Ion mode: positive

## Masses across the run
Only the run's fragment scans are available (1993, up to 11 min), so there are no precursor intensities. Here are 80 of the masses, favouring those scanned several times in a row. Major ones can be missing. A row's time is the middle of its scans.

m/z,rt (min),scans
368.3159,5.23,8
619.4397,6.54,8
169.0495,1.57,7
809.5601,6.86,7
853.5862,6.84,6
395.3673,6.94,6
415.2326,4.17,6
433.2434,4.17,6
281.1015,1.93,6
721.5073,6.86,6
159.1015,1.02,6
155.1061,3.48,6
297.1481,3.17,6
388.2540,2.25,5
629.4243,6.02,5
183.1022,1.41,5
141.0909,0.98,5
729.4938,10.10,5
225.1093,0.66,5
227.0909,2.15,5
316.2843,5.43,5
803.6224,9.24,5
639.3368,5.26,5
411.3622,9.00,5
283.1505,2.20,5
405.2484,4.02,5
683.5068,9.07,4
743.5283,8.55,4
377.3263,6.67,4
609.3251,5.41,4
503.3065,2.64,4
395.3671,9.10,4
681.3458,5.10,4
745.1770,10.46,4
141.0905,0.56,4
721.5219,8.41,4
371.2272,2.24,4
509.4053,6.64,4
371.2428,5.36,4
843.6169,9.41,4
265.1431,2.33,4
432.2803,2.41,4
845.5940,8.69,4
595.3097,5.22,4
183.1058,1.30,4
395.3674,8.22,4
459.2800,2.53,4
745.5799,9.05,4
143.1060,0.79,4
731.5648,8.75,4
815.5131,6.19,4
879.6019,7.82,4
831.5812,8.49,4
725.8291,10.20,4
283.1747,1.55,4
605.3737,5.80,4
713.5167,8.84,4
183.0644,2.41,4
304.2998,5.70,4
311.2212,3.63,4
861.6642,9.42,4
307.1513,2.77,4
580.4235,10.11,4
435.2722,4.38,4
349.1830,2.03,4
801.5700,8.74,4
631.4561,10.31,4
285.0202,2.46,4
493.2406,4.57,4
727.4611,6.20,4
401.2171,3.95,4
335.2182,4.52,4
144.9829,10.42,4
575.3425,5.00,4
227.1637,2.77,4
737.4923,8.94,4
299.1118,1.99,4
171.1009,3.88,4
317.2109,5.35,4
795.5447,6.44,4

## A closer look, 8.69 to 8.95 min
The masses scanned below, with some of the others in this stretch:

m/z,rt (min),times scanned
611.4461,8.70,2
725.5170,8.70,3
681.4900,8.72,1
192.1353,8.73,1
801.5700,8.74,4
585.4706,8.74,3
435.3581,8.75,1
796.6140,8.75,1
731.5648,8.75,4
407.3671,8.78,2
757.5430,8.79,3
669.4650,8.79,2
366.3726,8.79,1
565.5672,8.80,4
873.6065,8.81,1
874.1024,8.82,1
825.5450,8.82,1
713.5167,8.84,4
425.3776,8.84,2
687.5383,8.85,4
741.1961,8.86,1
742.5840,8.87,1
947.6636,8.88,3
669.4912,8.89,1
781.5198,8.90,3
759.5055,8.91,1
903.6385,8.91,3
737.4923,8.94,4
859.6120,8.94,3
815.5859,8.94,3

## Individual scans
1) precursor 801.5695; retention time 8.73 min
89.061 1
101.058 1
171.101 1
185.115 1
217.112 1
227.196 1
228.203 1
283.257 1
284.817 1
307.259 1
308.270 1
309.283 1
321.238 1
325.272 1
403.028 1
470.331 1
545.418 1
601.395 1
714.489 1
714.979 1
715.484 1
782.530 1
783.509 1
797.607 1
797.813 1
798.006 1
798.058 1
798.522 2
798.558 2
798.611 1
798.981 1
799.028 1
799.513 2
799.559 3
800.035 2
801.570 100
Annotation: Ion formula probably C42H82NaO12+. A better scan would help confirm this.

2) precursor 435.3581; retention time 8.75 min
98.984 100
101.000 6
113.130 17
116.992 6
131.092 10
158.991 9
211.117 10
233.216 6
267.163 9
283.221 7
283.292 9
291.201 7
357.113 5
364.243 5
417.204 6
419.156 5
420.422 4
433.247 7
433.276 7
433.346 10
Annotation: Ion C24H52O4P+, likely [M+H]+ of C24H51O4P; structure open. (p = 0.82). Class: Organic phosphoric acids and derivatives. A better scan would help confirm this.
Assigned peaks:
  98.984 H4O4P+
  101.000 H6O4P+
Candidates for C24H51O4P [M+H]+, with the chance of each:
  Tris(2-ethylhexyl)phosphate, CCCCC(CC)COP(=O)(OCC(CC)CCCC)OCC(CC)CCCC 35%
  didodecyl hydrogen phosphate, CCCCCCCCCCCCOP(=O)(O)OCCCCCCCCCCCC 3%
  other 62%

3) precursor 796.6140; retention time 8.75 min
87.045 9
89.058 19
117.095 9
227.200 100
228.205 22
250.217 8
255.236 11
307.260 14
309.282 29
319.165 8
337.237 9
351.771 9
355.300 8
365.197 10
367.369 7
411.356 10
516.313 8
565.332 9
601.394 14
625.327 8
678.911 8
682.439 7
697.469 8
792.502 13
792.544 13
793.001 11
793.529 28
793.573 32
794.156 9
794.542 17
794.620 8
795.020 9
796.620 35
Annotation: Ion formula C42H86NO12+; adduct and structure open. A better scan would help confirm this.

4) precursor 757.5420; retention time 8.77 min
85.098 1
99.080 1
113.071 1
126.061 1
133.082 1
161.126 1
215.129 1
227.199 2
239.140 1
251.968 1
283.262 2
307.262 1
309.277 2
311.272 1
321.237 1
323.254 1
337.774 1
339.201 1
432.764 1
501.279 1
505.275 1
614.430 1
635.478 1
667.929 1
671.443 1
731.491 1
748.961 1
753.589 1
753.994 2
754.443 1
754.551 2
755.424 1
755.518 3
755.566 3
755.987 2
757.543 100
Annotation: Ion formula probably C40H78NaO11+. This ion alone may not settle the call.

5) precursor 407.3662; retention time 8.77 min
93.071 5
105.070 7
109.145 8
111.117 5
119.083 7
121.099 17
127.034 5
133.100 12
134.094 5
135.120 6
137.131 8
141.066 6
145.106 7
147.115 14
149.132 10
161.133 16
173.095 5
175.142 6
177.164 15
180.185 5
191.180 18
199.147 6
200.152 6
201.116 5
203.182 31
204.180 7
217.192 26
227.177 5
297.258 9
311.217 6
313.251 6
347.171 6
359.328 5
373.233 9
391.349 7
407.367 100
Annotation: Ion formula probably C30H47+.

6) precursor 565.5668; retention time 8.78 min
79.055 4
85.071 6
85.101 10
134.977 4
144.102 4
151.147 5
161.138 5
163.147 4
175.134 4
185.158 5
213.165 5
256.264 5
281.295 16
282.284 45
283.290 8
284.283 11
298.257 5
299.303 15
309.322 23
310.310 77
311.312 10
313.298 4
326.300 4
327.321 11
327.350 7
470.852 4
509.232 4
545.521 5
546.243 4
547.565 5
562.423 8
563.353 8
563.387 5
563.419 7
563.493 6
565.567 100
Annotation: Ion C36H73N2O2+, likely [M+H]+ of C36H72N2O2; structure open.

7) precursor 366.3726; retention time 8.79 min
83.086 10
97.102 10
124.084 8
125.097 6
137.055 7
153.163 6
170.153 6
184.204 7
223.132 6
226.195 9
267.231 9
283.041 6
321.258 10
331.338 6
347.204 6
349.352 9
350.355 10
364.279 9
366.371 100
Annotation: Ion formula probably C24H48NO+.

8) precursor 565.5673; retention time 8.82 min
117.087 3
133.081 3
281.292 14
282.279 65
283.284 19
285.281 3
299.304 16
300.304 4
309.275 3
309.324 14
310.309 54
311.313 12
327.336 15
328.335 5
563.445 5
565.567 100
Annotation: [M+H]+ of C36H72N2O2; a weak lead is N-[2-(hexadecanoylamino)ethyl]octadecanamide, CCCCCCCCCCCCCCCCCC(=O)NCCNC(=O)CCCCCCCCCCCCCCC or something close to it. A better scan would help confirm this. (p = 0.69).
Assigned peaks:
  282.279 C18H36NO+
  299.304 C18H39N2O+
  309.324 C20H41N2+
  310.309 C20H40NO+
  327.336 C20H43N2O+
  565.567 C36H73N2O2+ precursor

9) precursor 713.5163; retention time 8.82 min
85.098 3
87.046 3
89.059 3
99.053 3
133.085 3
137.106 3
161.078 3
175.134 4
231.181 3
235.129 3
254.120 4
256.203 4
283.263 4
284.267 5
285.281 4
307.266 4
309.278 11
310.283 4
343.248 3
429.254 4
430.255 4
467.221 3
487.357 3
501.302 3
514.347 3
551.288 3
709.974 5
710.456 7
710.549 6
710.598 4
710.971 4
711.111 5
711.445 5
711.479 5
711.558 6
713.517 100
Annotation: Small ions: 137.106 C8H13N2+, 89.059 C4H9O2+. Often a marker: 89.059 (polyethylene glycol unit); isomers are possible.

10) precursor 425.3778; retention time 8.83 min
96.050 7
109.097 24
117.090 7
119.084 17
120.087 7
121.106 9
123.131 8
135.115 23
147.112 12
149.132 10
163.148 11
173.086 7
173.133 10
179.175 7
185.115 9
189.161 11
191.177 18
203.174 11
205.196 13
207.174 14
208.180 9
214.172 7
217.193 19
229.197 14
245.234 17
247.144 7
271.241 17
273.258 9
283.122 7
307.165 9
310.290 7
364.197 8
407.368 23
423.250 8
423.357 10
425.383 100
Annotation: Small ions: 163.148 C12H19+, 149.132 C11H17+, 147.112 C6H15N2O2+.

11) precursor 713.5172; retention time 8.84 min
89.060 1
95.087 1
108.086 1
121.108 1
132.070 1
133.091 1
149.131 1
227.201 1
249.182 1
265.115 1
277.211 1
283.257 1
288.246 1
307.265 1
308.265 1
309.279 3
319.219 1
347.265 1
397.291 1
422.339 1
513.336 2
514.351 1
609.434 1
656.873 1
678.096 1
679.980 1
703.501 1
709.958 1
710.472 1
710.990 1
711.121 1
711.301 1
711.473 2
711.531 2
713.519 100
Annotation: Small ions: 149.131 C11H17+, 89.060 C4H9O2+. Often a marker: 89.060 (polyethylene glycol unit); isomers are possible.

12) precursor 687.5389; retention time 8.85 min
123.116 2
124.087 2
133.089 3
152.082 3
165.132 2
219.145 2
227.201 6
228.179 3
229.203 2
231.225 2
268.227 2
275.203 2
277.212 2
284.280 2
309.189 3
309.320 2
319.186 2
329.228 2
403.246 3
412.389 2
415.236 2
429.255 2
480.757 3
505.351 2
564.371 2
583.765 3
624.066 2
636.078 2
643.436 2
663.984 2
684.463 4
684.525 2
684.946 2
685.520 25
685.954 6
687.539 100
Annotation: Small ions: 124.087 C6H10N3+, 123.116 C9H15+.

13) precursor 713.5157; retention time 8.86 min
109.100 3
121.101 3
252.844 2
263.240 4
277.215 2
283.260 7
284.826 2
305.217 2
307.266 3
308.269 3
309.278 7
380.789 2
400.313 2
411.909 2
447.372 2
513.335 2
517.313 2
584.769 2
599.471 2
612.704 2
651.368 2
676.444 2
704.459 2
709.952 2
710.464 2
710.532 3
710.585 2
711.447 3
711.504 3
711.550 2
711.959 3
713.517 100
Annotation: Small ions: 121.101 C9H13+, 109.100 C8H13+.

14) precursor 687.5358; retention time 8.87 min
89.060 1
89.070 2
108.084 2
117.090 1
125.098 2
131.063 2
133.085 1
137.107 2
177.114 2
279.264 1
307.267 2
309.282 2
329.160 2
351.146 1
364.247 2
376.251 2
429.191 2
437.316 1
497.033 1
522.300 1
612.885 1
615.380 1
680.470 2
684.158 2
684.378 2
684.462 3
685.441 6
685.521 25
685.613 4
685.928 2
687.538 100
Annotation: Small ions: 137.107 C8H13N2+, 89.060 C4H9O2+.

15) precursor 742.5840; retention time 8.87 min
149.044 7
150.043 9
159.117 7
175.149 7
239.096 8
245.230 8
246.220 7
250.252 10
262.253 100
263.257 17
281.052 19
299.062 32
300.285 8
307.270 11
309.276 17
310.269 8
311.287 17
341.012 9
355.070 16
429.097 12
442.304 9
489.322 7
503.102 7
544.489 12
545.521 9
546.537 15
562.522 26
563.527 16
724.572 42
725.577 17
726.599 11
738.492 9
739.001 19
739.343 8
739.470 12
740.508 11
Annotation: Neutral losses: H2O to 724.572. Small ions: 159.117 C12H15+.

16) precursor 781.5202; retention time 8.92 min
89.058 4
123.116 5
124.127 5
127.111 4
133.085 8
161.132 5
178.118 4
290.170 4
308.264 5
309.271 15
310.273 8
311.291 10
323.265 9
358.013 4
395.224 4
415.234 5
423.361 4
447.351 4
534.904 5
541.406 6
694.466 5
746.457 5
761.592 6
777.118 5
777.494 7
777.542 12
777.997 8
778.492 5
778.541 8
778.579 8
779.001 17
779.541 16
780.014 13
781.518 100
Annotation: Small ions: 161.132 C12H17+, 133.085 C6H13O3+, 127.111 C8H15O+, 123.116 C9H15+. Often a marker: 133.085 (polyethylene glycol unit); isomers are possible.

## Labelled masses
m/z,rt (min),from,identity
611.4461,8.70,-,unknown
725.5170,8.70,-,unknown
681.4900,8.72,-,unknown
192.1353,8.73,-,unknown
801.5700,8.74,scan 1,tentatively C42H82NaO12+
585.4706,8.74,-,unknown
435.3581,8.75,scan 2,probably C24H51O4P [M+H]+
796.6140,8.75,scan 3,probably C42H86NO12+
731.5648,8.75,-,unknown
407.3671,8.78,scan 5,tentatively C30H47+
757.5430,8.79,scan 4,tentatively C40H78NaO11+
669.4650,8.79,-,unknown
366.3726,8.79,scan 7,tentatively C24H48NO+
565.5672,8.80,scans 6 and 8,"tentatively N-[2-(hexadecanoylamino)ethyl]octadecanamide or an isomer, C36H72N2O2 [M+H]+, usually a lab contaminant"
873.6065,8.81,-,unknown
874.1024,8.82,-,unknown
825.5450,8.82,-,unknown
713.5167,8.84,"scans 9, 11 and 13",unknown
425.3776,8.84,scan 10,unknown
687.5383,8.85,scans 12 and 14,unknown
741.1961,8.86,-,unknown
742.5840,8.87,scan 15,unknown
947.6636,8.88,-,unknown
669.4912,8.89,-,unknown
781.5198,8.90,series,"probably an ethoxylated polymer, in a series with steps of C2H4O"
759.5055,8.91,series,"probably an ethoxylated polymer, in a series with steps of C2H4O"
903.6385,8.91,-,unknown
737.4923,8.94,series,"probably an ethoxylated polymer, in a series with steps of C2H4O"
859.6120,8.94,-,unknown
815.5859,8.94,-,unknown